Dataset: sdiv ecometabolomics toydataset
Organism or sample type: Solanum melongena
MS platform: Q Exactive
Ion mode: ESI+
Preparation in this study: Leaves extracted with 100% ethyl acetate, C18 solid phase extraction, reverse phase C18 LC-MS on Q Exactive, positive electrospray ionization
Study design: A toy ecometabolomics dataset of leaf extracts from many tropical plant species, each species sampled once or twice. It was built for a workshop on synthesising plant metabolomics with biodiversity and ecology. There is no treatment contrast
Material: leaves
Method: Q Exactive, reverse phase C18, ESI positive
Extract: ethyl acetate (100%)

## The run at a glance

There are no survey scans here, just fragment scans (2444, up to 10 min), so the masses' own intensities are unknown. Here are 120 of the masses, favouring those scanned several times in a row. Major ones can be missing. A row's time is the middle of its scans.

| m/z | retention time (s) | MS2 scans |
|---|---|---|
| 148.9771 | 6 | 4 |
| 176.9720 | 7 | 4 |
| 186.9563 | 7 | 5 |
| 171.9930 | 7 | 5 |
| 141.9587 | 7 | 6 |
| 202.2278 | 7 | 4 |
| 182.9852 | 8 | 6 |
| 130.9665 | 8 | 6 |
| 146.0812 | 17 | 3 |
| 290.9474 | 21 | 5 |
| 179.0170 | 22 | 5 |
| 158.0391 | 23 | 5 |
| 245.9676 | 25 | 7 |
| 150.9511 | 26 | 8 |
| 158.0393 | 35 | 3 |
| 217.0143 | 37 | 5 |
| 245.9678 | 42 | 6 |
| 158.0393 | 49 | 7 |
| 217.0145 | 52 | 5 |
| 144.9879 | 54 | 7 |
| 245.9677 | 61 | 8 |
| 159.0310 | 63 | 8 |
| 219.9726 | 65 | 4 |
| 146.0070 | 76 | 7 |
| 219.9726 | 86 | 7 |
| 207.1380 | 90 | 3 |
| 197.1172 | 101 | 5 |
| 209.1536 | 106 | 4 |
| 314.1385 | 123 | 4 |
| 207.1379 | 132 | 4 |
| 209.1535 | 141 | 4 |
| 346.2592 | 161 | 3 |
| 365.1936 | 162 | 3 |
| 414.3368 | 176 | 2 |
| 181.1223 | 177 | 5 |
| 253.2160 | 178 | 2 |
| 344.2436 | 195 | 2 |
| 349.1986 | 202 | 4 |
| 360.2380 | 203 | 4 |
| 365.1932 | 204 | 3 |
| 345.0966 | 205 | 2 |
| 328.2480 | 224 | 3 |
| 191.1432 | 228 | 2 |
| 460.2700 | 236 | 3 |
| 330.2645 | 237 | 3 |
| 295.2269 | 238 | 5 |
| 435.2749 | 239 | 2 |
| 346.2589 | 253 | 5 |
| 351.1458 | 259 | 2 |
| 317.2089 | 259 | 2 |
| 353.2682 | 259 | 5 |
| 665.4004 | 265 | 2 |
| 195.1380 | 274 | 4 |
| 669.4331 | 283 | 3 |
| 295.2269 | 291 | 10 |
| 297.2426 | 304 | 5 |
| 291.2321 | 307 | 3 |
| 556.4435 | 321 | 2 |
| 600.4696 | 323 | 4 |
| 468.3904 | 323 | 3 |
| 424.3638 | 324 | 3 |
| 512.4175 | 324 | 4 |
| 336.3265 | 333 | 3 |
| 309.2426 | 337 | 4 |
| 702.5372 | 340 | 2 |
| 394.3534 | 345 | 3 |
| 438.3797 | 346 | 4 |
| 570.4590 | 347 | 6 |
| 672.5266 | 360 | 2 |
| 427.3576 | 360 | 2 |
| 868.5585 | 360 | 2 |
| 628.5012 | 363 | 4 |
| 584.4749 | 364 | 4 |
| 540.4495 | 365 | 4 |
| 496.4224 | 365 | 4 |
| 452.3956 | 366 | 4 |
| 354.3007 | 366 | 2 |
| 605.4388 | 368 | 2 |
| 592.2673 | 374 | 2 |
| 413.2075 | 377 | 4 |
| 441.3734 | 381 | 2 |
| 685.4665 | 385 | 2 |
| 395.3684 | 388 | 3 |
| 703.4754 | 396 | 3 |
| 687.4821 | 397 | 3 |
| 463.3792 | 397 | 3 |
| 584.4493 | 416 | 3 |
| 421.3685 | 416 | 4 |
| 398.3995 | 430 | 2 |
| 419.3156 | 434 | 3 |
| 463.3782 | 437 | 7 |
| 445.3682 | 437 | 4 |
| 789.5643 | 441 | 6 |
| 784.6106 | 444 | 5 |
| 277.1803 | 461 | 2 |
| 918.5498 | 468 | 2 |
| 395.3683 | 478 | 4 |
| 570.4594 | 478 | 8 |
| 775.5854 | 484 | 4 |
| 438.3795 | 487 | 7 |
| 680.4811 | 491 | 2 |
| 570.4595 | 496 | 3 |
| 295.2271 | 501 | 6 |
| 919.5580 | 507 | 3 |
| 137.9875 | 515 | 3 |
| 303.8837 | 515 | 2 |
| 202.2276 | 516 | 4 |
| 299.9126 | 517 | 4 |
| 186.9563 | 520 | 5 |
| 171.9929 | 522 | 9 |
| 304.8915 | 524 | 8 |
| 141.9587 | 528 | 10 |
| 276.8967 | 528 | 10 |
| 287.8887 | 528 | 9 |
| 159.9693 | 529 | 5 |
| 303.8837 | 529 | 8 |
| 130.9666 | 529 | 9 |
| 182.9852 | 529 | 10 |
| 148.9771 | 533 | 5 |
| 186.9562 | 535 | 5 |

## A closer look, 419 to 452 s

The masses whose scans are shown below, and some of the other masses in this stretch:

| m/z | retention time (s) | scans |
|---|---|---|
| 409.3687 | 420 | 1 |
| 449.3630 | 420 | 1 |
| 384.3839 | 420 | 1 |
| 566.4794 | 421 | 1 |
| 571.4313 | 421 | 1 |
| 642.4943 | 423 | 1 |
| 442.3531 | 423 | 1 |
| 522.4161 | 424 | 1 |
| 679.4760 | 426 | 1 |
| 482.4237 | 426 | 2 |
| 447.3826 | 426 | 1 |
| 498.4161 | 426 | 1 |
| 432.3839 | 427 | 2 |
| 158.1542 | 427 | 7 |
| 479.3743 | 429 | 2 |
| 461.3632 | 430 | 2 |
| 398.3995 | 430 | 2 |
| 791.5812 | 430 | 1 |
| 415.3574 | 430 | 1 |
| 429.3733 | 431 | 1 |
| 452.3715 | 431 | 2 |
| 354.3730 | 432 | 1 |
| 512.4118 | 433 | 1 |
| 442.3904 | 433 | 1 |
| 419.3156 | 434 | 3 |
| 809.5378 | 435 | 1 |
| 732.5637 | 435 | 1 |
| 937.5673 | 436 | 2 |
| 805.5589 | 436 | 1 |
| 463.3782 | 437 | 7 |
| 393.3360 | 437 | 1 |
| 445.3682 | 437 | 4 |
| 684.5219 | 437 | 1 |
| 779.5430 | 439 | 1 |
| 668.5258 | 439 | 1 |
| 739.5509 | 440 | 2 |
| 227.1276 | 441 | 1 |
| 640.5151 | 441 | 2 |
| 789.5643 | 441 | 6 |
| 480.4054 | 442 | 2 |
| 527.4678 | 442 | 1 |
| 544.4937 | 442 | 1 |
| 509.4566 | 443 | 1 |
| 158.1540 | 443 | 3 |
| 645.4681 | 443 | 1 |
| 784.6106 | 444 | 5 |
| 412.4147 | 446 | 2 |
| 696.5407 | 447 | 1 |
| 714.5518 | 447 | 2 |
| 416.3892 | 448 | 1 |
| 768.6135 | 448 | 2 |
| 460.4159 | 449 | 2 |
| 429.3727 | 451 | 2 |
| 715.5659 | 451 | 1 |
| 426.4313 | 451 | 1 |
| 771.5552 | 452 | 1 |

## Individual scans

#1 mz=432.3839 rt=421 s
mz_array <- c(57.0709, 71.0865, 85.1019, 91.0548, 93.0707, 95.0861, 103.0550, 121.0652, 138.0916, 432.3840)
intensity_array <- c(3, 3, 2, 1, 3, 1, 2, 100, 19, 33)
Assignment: C28H49NO2, [M+H]+, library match (level 2). SMILES CCCCCCCCCCCCCCCCCCCC(=O)NCCc1ccc(O)cc1 The spectrum does not place double bonds or branches. Class: Benzenoids / Phenols.
Annotated peaks:
  57.0709: C4H9+
  71.0865: C5H11+
  85.1019: C6H13+
  91.0548: C7H7+
  93.0707: C7H9+
  95.0861: C7H11+
  103.0550: C8H7+
  121.0652: C8H9O+
  138.0916: C8H12NO+
  432.3840: precursor

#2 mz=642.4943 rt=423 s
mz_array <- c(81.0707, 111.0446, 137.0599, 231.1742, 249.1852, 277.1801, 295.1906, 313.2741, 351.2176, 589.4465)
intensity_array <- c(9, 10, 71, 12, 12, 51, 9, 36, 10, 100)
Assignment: C36H68NO8+; most likely C36H64O8 as [M+NH4]+. No structure assigned.
Annotated peaks:
  81.0707: C6H9+
  111.0446: C6H7O2+
  137.0599: C8H9O2+
  249.1852: C16H25O2+
  277.1801: C17H25O3+
  295.1906: C17H27O4+
  313.2741: C19H37O3+
  351.2176: C20H31O5+
  589.4465: C36H61O6+ loss of 2 H2O + NH3

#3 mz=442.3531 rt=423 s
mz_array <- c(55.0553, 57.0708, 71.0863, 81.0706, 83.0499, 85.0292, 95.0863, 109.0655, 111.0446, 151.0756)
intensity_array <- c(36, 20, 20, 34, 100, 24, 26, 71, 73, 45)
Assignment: Best ion formula, uncertain: C25H48NO5+.
Annotated peaks:
  55.0553: C4H7+
  57.0708: C4H9+
  71.0863: C5H11+
  81.0706: C6H9+
  83.0499: C5H7O+
  85.0292: C4H5O2+
  95.0863: C7H11+
  109.0655: C7H9O+
  111.0446: C6H7O2+
  151.0756: C9H11O2+
Candidates for C25H44O5 [M+NH4]+, with the chance of each:
  CCCCCCCCCC(=O)OCC1(CO)CC(=CCC(C(C)C)C(C)C)C(=O)O1 0.08
  CCCCCCCCCC=C1CC(CO)(COC(=O)CC(C(C)C)C(C)C)OC1=O 0.05
  CCCCCCCCC(=O)OCCC1(CO)CC(=CCC(C(C)C)C(C)C)C(=O)O1 0.04
  none of these 0.83

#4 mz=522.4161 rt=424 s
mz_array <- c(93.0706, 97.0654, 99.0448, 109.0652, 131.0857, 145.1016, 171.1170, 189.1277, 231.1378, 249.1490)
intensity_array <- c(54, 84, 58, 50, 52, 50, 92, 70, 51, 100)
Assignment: Precursor ion composition C31H56NO5+; no structure assigned.
Annotated peaks:
  93.0706: C7H9+
  97.0654: C6H9O+
  99.0448: C5H7O2+
  109.0652: C7H9O+
  131.0857: C10H11+
  145.1016: C11H13+
  171.1170: C13H15+
  189.1277: C13H17O+
  231.1378: C15H19O2+
  249.1490: C15H21O3+

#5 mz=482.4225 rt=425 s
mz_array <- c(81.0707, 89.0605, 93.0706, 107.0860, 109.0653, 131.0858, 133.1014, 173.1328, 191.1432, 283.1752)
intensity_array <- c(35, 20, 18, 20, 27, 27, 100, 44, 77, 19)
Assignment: Fragments with one fitting formula: 173.1328 C13H17+, 133.1014 C10H13+, 131.0858 C10H11+, 109.0653 C7H9O+, 107.0860 C8H11+, 93.0706 C7H9+, 89.0605 C4H9O2+, 81.0707 C6H9+. Possible markers: 89.0605 (polyethylene glycol unit). Ranked ion formulas (unconfirmed): C29H56NO4+, score 0.44. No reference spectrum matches.

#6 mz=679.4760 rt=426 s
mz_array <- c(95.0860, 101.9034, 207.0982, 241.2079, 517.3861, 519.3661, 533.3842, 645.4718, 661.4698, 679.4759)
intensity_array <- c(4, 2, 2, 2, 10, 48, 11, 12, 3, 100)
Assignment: C37H68NaO9+; most likely C37H68O9 as [M+Na]+. No structure assigned.
Annotated peaks:
  95.0860: C7H11+
  517.3861: C30H54NaO5+
  519.3661: C29H52NaO6+
  533.3842: C30H54NaO6+
  661.4698: C37H66NaO8+ loss of H2O
  679.4759: precursor

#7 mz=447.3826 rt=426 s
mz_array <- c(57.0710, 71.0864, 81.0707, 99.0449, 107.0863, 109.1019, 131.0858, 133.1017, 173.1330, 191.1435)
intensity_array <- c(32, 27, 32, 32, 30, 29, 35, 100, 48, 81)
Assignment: Composition C29H51O3+; not identified further.
Annotated peaks:
  57.0710: C4H9+
  71.0864: C5H11+
  81.0707: C6H9+
  99.0449: C5H7O2+
  107.0863: C8H11+
  109.1019: C8H13+
  131.0858: C10H11+
  133.1017: C10H13+
  173.1330: C13H17+
  191.1435: C13H19O+

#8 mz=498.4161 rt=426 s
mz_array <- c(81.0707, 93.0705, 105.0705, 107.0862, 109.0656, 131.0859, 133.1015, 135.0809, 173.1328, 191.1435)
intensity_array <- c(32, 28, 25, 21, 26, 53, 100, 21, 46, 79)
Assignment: Level 4: C29H56NO5+.
Annotated peaks:
  81.0707: C6H9+
  93.0705: C7H9+
  105.0705: C8H9+
  107.0862: C8H11+
  109.0656: C7H9O+
  131.0859: C10H11+
  133.1015: C10H13+
  135.0809: C9H11O+
  173.1328: C13H17+
  191.1435: C13H19O+

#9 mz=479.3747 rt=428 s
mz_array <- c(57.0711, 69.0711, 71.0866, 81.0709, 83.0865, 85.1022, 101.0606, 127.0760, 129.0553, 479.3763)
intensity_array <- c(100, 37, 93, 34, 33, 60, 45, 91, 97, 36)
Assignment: Fragments with one fitting formula: 129.0553 C6H9O3+, 127.0760 C7H11O2+, 101.0606 C5H9O2+, 85.1022 C6H13+, 83.0865 C6H11+, 81.0709 C6H9+. Formula: undetermined. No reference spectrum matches.

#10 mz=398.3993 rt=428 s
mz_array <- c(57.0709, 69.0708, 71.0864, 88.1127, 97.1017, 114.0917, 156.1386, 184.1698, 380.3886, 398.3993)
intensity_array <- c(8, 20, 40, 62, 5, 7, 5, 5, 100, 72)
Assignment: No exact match. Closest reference: 3-hydroxyhexadecanoyl amylamine, CCCCCCCCCCCCCC(O)CC(=O)NCCCCC ([M+H]+ 342.3367), shifted by +56.0626 (+C4H8). So [M+H]+ of C25H51NO2. Most simply C4H8 more (longer chain), position undetermined.
Annotated peaks:
  57.0709: C4H9+
  69.0708: C5H9+
  71.0864: C5H11+
  88.1127: C5H14N+
  97.1017: C7H13+
  114.0917: C6H12NO+
  156.1386: C9H18NO+
  184.1698: C11H22NO+
  380.3886: C25H50NO+ loss of H2O
  398.3993: precursor

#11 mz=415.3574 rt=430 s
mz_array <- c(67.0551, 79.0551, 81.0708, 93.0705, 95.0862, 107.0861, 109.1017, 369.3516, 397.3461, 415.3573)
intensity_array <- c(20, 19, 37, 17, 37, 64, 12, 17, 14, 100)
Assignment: Composition C28H47O2+; not identified further. Class: Steroids and steroid derivatives.
Annotated peaks:
  67.0551: C5H7+
  79.0551: C6H7+
  81.0708: C6H9+
  93.0705: C7H9+
  95.0862: C7H11+
  107.0861: C8H11+
  109.1017: C8H13+
  369.3516: C27H45+ loss of CH2O2
  415.3573: precursor

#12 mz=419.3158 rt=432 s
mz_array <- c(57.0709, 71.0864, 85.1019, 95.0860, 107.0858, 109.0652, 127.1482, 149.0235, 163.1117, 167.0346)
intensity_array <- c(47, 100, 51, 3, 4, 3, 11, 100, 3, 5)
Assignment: Ranked ion formulas (unconfirmed): C26H43O4+, score 0.88. Assuming C26H43O4+: fragment formulas: 167.0346 C8H7O4+, 149.0235 C8H5O3+, 127.1482 C9H19+, 85.1019 C6H13+, 71.0864 C5H11+, 57.0709 C4H9+. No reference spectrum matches. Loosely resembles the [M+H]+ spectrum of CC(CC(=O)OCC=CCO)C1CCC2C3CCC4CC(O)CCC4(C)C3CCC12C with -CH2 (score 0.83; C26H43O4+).

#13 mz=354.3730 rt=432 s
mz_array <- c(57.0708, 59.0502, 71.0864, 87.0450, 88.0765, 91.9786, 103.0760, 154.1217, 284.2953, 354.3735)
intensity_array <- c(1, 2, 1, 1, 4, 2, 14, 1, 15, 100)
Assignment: [M+H]+ of C23H47NO; a weak lead is N-(3-methylbutyl)octadecanamide, CCCCCCCCCCCCCCCCCC(=O)NCCC(C)C or something close to it.
Annotated peaks:
  57.0708: C4H9+
  59.0502: C3H7O+
  71.0864: C5H11+
  88.0765: C4H10NO+
  284.2953: C18H38NO+ loss of C5H10
  354.3735: precursor
Candidates for C23H47NO [M+H]+, with the chance of each:
  N-(3-methylbutyl)octadecanamide, CCCCCCCCCCCCCCCCCC(=O)NCCC(C)C 0.11
  CCCCCCCCCCCCCCCCCC(=O)NCC(C)CC (in silico) 0.04
  none of these 0.85

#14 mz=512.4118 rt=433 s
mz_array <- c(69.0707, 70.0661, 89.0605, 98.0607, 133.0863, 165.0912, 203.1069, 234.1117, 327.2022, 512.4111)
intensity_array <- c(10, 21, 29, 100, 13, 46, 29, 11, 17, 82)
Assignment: Composition C33H54NO3+; not identified further.
Annotated peaks:
  69.0707: C5H9+
  70.0661: C4H8N+
  98.0607: C5H8NO+
  165.0912: C10H13O2+
  203.1069: C13H15O2+
  512.4111: precursor

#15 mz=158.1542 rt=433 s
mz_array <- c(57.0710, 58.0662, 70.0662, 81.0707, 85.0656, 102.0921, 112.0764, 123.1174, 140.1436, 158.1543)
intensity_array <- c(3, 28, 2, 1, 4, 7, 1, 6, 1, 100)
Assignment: Likely 2,2,6,6-Tetramethyl-4-piperidinol, CC1(C)CC(O)CC(C)(C)N1 (C9H19NO, [M+H]+).
Annotated peaks:
  57.0710: C4H9+
  58.0662: C3H8N+
  70.0662: C4H8N+ loss of C5H12O
  85.0656: C5H9O+ loss of C4H11N
  102.0921: C5H12NO+ loss of C4H8
  123.1174: C9H15+ loss of H2O + NH3
  158.1543: precursor
Candidates for C9H19NO [M+H]+, with the chance of each:
  2,2,6,6-Tetramethyl-4-piperidinol, CC1(C)CC(O)CC(C)(C)N1 0.77
  none of these 0.23

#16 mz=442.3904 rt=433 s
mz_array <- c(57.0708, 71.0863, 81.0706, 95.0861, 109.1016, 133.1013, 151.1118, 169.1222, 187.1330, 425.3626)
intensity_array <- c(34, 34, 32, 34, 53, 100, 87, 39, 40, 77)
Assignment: Best ion formula, uncertain: C26H52NO4+.
Annotated peaks:
  57.0708: C4H9+
  71.0863: C5H11+
  81.0706: C6H9+
  95.0861: C7H11+
  109.1016: C8H13+
  133.1013: C10H13+
  151.1118: C10H15O+
  169.1222: C10H17O2+
  187.1330: C10H19O3+
  425.3626: C26H49O4+ loss of NH3

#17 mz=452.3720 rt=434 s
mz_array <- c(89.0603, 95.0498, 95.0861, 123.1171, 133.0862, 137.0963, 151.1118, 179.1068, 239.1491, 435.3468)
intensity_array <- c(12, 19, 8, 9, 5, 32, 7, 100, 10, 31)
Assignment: Best ion formula, uncertain: C27H50NO4+.
Annotated peaks:
  95.0498: C6H7O+
  95.0861: C7H11+
  123.1171: C9H15+
  137.0963: C9H13O+
  151.1118: C10H15O+
  179.1068: C11H15O2+
  435.3468: C27H47O4+ loss of NH3
Candidates for C27H46O4 [M+NH4]+, with the chance of each:
  3-O-palmitoylloliolide, CCCCCCCCCCCCCCCC(=O)OC1CC(C)(C)C2=CC(=O)OC2(C)C1 0.13
  none of these 0.87

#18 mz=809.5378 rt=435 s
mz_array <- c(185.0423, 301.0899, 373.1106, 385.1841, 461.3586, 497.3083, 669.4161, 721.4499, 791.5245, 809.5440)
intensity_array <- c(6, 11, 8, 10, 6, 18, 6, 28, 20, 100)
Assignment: Formula: undetermined. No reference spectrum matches.

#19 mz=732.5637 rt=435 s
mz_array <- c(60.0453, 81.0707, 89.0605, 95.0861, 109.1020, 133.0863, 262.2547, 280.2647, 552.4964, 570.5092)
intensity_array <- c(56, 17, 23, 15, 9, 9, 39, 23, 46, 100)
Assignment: C40H78NO10+; most likely C40H77NO10 as [M+H]+. No structure assigned. Class: Sphingolipids.
Annotated peaks:
  60.0453: C2H6NO+
  81.0707: C6H9+
  95.0861: C7H11+
  109.1020: C8H13+
  262.2547: C18H32N+
  280.2647: C18H34NO+
  570.5092: C34H68NO5+

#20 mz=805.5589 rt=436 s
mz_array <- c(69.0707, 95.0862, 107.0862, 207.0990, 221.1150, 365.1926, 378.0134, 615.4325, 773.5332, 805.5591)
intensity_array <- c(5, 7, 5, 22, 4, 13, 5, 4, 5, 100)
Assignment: Neutral losses: CH4O to 773.5332. Fragments with one fitting formula: 107.0862 C8H11+, 95.0862 C7H11+, 69.0707 C5H9+. Formula: undetermined. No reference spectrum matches.

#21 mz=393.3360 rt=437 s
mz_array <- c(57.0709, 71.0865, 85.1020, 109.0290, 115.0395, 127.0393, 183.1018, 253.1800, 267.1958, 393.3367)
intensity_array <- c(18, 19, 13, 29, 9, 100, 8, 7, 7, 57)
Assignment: Composition C25H45O3+; not identified further.
Annotated peaks:
  57.0709: C4H9+
  71.0865: C5H11+
  85.1020: C6H13+
  109.0290: C6H5O2+
  115.0395: C5H7O3+
  127.0393: C6H7O3+
  183.1018: C10H15O3+
  253.1800: C15H25O3+
  267.1958: C16H27O3+
  393.3367: precursor

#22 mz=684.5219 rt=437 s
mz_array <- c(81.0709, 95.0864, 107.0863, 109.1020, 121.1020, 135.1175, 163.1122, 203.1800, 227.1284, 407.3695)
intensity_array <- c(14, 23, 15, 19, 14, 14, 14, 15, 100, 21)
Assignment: Fragments with one fitting formula: 163.1122 C11H15O+, 135.1175 C10H15+, 121.1020 C9H13+, 109.1020 C8H13+, 107.0863 C8H11+, 95.0864 C7H11+, 81.0709 C6H9+. Ranked ion formulas (unconfirmed): C42H70NO6+, score 0.25. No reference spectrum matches.

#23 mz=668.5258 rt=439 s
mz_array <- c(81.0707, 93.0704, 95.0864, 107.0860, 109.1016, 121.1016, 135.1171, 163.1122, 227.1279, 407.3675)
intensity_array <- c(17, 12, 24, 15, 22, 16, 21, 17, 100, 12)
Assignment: Ranked ion formulas (unconfirmed): C42H70NO5+, score 0.80. The first would be C42H66O5 as [M+NH4]+. Assuming C42H70NO5+: assigned ions: 407.3675 C30H47+, 227.1279 C12H19O4+, 163.1122 C11H15O+, 135.1171 C10H15+, 121.1016 C9H13+, 109.1016 C8H13+, 107.0860 C8H11+, 95.0864 C7H11+, 93.0704 C7H9+, 81.0707 C6H9+. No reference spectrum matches.

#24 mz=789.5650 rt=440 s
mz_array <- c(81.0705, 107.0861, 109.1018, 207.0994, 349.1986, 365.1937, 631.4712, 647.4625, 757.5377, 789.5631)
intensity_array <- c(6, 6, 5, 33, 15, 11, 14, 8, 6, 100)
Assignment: Best ion formula, uncertain: C48H78NaO7+.
Annotated peaks:
  81.0705: C6H9+
  107.0861: C8H11+
  109.1018: C8H13+
  207.0994: C10H16NaO3+
  349.1986: C18H30NaO5+
  365.1937: C18H30NaO6+
  631.4712: C40H64NaO4+
  757.5377: C47H74NaO6+ loss of CH4O
  789.5631: precursor

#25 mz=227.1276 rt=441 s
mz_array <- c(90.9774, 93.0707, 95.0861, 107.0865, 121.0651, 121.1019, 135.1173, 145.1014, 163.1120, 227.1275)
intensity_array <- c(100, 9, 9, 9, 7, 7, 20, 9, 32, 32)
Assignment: C12H19O4+; most likely C12H18O4 as [M+H]+. No structure assigned. Some main peaks are unassigned, so the spectrum may be mixed.

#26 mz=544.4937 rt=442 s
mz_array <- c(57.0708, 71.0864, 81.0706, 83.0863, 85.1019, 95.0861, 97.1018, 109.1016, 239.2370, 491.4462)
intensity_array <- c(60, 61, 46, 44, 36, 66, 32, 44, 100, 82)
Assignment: C32H66NO5+; most likely C32H62O5 as [M+NH4]+. No structure assigned.
Annotated peaks:
  57.0708: C4H9+
  71.0864: C5H11+
  81.0706: C6H9+
  83.0863: C6H11+
  85.1019: C6H13+
  95.0861: C7H11+
  97.1018: C7H13+
  109.1016: C8H13+
  239.2370: C16H31O+
  491.4462: C32H59O3+ loss of 2 H2O + NH3

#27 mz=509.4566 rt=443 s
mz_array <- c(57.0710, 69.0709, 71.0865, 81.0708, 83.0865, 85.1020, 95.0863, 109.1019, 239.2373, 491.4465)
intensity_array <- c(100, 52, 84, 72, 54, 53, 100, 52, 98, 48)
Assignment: Elutes with scan 26, and together they fit one molecule, C32H62O5, as [M+NH4]+ there and [M+H-H2O]+ here. So this ion is probably C32H61O4+.
Annotated peaks:
  57.0710: C4H9+
  69.0709: C5H9+
  71.0865: C5H11+
  81.0708: C6H9+
  83.0865: C6H11+
  85.1020: C6H13+
  95.0863: C7H11+
  109.1019: C8H13+
  239.2373: C16H31O+
  491.4465: C32H59O3+ loss of H2O

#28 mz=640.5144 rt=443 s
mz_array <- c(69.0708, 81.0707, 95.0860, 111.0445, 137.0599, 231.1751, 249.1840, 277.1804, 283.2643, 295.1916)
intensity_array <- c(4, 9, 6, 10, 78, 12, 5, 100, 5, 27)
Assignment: C37H70NO7+; most likely C37H66O7 as [M+NH4]+. No structure assigned.
Annotated peaks:
  69.0708: C5H9+
  81.0707: C6H9+
  95.0860: C7H11+
  111.0445: C6H7O2+
  137.0599: C8H9O2+
  231.1751: C16H23O+
  277.1804: C17H25O3+
  283.2643: C18H35O2+
  295.1916: C17H27O4+
Candidates for C37H66O7 [M+NH4]+, with the chance of each:
  Bullatacin, CCCCCCCCCCC(O)C1CCC(C2CCC(C(O)CCCCCCCCCCC(O)CC3=CC(C)OC3=O)O2)O1 0.12
  Bullatacinone, CCCCCCCCCCC(O)C1CCC(C2CCC(C(O)CCCCCCCCCCC3CC(CC(C)=O)C(=O)O3)O2)O1 0.06
  CCCCCCCCCCC(O)C1CCC(C2CC(O)C(C(O)CCCCCCCCCCCCC3=CC(C)OC3=O)O2)O1 0.04
  CCCCCCCCCCCCC(O)C1CCC(C(O)CC(O)CCCCCCCCCC(=O)CCC2=CC(C)OC2=O)O1 0.03
  none of these 0.75

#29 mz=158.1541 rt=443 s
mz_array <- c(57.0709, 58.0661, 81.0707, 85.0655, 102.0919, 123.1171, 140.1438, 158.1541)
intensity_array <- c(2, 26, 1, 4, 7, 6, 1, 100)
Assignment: Likely 2,2,6,6-Tetramethyl-4-piperidinol, CC1(C)CC(O)CC(C)(C)N1 (C9H19NO, [M+H]+).
Annotated peaks:
  57.0709: C4H9+
  58.0661: C3H8N+
  81.0707: C6H9+
  85.0655: C5H9O+ loss of C4H11N
  102.0919: C5H12NO+ loss of C4H8
  123.1171: C9H15+ loss of H2O + NH3
  158.1541: precursor
Candidates for C9H19NO [M+H]+, with the chance of each:
  2,2,6,6-Tetramethyl-4-piperidinol, CC1(C)CC(O)CC(C)(C)N1 0.77
  none of these 0.23

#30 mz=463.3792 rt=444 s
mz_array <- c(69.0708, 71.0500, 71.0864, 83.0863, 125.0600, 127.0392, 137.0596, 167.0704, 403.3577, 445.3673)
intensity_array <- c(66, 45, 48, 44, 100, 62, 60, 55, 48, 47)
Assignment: C29H51O4+; most likely C29H50O4 as [M+H]+. No structure assigned.
Annotated peaks:
  69.0708: C5H9+
  71.0500: C4H7O+
  71.0864: C5H11+
  83.0863: C6H11+
  125.0600: C7H9O2+
  127.0392: C6H7O3+
  137.0596: C8H9O2+
  167.0704: C9H11O3+
  403.3577: C27H47O2+ loss of C2H4O2
Candidates for C29H50O4 [M+H]+, with the chance of each:
  Alpha-Tocospiro A, CC(=O)C1(O)C(C)=C(C)C(=O)C12CCC(C)(CCCC(C)CCCC(C)CCCC(C)C)O2 0.25
  CC(=O)C12OC(C)(CCCC(C)CCCC(C)CCCC(C)C)CCC1(O)C(=O)C(C)=C2C 0.18
  CC1=C(C)C(=O)C2(CCC(C)(O)CCCC(C)CCCC(C)CCCC(C)C)OC2(C)C1=O 0.15
  none of these 0.42

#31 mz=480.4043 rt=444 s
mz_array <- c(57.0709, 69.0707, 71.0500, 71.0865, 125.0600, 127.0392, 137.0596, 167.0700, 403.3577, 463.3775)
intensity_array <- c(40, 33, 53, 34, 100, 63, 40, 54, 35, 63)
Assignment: Appears at about the same time as scan 30, and the two masses fit one molecule, C29H50O4, as [M+H]+ there and [M+NH4]+ here. So this ion is probably C29H54NO4+.
Annotated peaks:
  57.0709: C4H9+
  69.0707: C5H9+
  71.0500: C4H7O+
  71.0865: C5H11+
  125.0600: C7H9O2+
  127.0392: C6H7O3+
  137.0596: C8H9O2+
  167.0700: C9H11O3+
  403.3577: C27H47O2+ loss of C2H7NO2
Candidates for C29H50O4 [M+NH4]+, with the chance of each:
  Alpha-Tocospiro A, CC(=O)C1(O)C(C)=C(C)C(=O)C12CCC(C)(CCCC(C)CCCC(C)CCCC(C)C)O2 0.28
  CC(=O)C12OC(C)(CCCC(C)CCCC(C)CCCC(C)C)CCC1(O)C(=O)C(C)=C2C 0.05
  none of these 0.67

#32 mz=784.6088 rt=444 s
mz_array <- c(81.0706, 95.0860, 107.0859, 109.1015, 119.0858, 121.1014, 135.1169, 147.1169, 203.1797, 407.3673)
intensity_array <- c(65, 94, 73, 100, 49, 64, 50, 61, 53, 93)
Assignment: Fragments with one fitting formula: 147.1169 C11H15+, 135.1169 C10H15+, 121.1014 C9H13+, 119.0858 C9H11+, 109.1015 C8H13+, 107.0859 C8H11+, 95.0860 C7H11+, 81.0706 C6H9+. Formula: undetermined. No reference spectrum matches.

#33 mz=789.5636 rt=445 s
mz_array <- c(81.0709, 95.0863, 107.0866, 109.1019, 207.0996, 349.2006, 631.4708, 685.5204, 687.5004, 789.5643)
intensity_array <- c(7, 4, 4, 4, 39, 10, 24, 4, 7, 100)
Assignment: Best ion formula, uncertain: C48H78NaO7+.
Annotated peaks:
  81.0709: C6H9+
  95.0863: C7H11+
  107.0866: C8H11+
  109.1019: C8H13+
  207.0996: C10H16NaO3+
  349.2006: C18H30NaO5+
  631.4708: C40H64NaO4+
  789.5643: precursor

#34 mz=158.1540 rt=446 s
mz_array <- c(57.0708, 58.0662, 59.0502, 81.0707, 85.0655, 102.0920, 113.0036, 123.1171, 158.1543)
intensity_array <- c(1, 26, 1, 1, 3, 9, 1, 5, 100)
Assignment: Likely 2,2,6,6-Tetramethyl-4-piperidinol, CC1(C)CC(O)CC(C)(C)N1 (C9H19NO, [M+H]+).
Annotated peaks:
  58.0662: C3H8N+
  85.0655: C5H9O+ loss of C4H11N
  102.0920: C5H12NO+ loss of C4H8
  123.1171: C9H15+ loss of H2O + NH3
  158.1543: precursor
Candidates for C9H19NO [M+H]+, with the chance of each:
  2,2,6,6-Tetramethyl-4-piperidinol, CC1(C)CC(O)CC(C)(C)N1 0.77
  none of these 0.23

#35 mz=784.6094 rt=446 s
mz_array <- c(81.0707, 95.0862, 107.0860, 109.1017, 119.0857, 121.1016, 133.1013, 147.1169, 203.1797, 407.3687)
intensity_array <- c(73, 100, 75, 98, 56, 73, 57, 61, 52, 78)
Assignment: Fragments with one fitting formula: 147.1169 C11H15+, 133.1013 C10H13+, 121.1016 C9H13+, 119.0857 C9H11+, 109.1017 C8H13+, 107.0860 C8H11+, 95.0862 C7H11+, 81.0707 C6H9+. Formula: undetermined. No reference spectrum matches.

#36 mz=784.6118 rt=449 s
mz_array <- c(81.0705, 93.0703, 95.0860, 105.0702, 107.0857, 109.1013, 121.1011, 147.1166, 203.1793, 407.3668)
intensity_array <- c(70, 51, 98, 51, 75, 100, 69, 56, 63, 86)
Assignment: Fragments with one fitting formula: 121.1011 C9H13+, 109.1013 C8H13+, 107.0857 C8H11+, 105.0702 C8H9+, 95.0860 C7H11+, 93.0703 C7H9+, 81.0705 C6H9+. Formula: undetermined. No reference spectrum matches.

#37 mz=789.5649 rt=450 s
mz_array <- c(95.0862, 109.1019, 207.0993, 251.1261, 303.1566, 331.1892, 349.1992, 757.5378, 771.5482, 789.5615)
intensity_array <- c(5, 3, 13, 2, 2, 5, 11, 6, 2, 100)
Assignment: Fragments with one fitting formula: 109.1019 C8H13+, 95.0862 C7H11+. Formula: undetermined. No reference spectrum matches.

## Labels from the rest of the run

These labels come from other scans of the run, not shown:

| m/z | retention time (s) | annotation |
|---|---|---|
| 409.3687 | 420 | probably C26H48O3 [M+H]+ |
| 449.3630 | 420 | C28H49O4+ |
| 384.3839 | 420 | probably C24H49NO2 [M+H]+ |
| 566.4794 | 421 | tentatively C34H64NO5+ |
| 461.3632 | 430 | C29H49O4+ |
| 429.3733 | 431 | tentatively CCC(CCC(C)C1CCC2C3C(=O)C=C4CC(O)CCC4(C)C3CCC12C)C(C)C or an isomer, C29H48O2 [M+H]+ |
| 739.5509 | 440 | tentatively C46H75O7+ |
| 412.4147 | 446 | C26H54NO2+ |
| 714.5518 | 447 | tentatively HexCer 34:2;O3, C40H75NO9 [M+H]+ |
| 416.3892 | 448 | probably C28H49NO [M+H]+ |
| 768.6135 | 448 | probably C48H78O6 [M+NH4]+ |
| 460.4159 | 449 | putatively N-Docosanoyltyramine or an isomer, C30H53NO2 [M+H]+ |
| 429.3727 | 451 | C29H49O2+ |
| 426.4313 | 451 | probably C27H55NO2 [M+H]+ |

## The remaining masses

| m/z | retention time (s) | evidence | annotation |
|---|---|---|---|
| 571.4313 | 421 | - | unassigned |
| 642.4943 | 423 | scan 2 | probably C36H64O8 [M+NH4]+ |
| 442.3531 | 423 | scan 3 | tentatively C25H48NO5+ |
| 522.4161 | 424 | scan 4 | C31H56NO5+ |
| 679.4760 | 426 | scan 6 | probably C37H68O9 [M+Na]+ |
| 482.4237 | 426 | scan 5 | unassigned |
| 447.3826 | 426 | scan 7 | C29H51O3+ |
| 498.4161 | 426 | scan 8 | C29H56NO5+ |
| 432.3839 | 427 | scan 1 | putatively CCCCCCCCCCCCCCCCCCCC(=O)NCCc1ccc(O)cc1 or an isomer, C28H49NO2 [M+H]+ |
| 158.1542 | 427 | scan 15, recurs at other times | likely 2,2,6,6-Tetramethyl-4-piperidinol, C9H19NO [M+H]+, usually a lab contaminant (perhaps background, or a peak's tail) |
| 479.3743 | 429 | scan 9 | unassigned |
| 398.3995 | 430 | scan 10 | probably C25H51NO2 [M+H]+ |
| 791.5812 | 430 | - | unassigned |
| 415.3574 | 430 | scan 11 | C28H47O2+ |
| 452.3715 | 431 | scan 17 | tentatively C27H50NO4+ |
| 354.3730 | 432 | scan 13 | tentatively N-(3-methylbutyl)octadecanamide or an isomer, C23H47NO [M+H]+ |
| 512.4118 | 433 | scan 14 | C33H54NO3+ |
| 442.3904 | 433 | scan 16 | tentatively C26H52NO4+ |
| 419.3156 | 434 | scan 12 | unassigned |
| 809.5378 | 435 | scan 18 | unassigned |
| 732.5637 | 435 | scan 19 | probably C40H77NO10 [M+H]+ |
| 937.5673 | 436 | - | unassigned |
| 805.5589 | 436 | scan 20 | unassigned |
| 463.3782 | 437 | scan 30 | probably C29H50O4 [M+H]+ |
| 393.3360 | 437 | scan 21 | C25H45O3+ |
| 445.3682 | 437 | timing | probably [M+H-H2O]+ of the molecule that gives 463.3782 (C29H50O4) |
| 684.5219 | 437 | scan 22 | unassigned |
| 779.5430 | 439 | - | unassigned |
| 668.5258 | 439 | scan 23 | unassigned |
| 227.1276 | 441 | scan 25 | probably C12H18O4 [M+H]+ (the spectrum may be mixed) |
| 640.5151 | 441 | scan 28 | probably C37H66O7 [M+NH4]+ |
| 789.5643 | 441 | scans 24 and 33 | tentatively C48H78NaO7+ |
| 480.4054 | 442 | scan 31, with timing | probably [M+NH4]+ of the molecule that gives 463.3782 (C29H50O4) |
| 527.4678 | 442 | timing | probably [M+H]+ of the molecule that gives 544.4937 (C32H62O5) |
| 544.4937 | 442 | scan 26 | probably C32H62O5 [M+NH4]+ |
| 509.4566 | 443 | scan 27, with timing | probably [M+H-H2O]+ of the molecule that gives 544.4937 (C32H62O5) |
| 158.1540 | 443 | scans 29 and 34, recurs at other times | likely 2,2,6,6-Tetramethyl-4-piperidinol, C9H19NO [M+H]+, usually a lab contaminant (perhaps background, or a peak's tail) |
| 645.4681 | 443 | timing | probably [M+Na]+ of the molecule that gives 640.5151 (C37H66O7) |
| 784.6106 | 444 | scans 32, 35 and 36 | unassigned |
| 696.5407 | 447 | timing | probably [M+H-H2O]+ of the molecule that gives 714.5518 (tentatively HexCer 34:2;O3) |
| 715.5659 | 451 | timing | probably [M+H-2H2O]+ of the molecule that gives 768.6135 (C48H78O6) |
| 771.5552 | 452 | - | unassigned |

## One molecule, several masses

- At 437 s, 3 masses probably come from one molecule, C29H50O4: 463.3782 [M+H]+, 480.4054 [M+NH4]+ and 445.3682 [M+H-H2O]+.
- At 441 s, 2 masses probably come from one molecule, C37H66O7: 640.5151 [M+NH4]+ and 645.4681 [M+Na]+.
- At 442 s, 3 masses probably come from one molecule, C32H62O5: 544.4937 [M+NH4]+, 527.4678 [M+H]+ and 509.4566 [M+H-H2O]+.
- At 447 s, 2 masses probably come from one molecule, tentatively HexCer 34:2;O3 (C40H75NO9): 714.5518 [M+H]+ and 696.5407 [M+H-H2O]+.
- At 448 s, 2 masses probably come from one molecule, C48H78O6: 768.6135 [M+NH4]+ and 715.5659 [M+H-2H2O]+.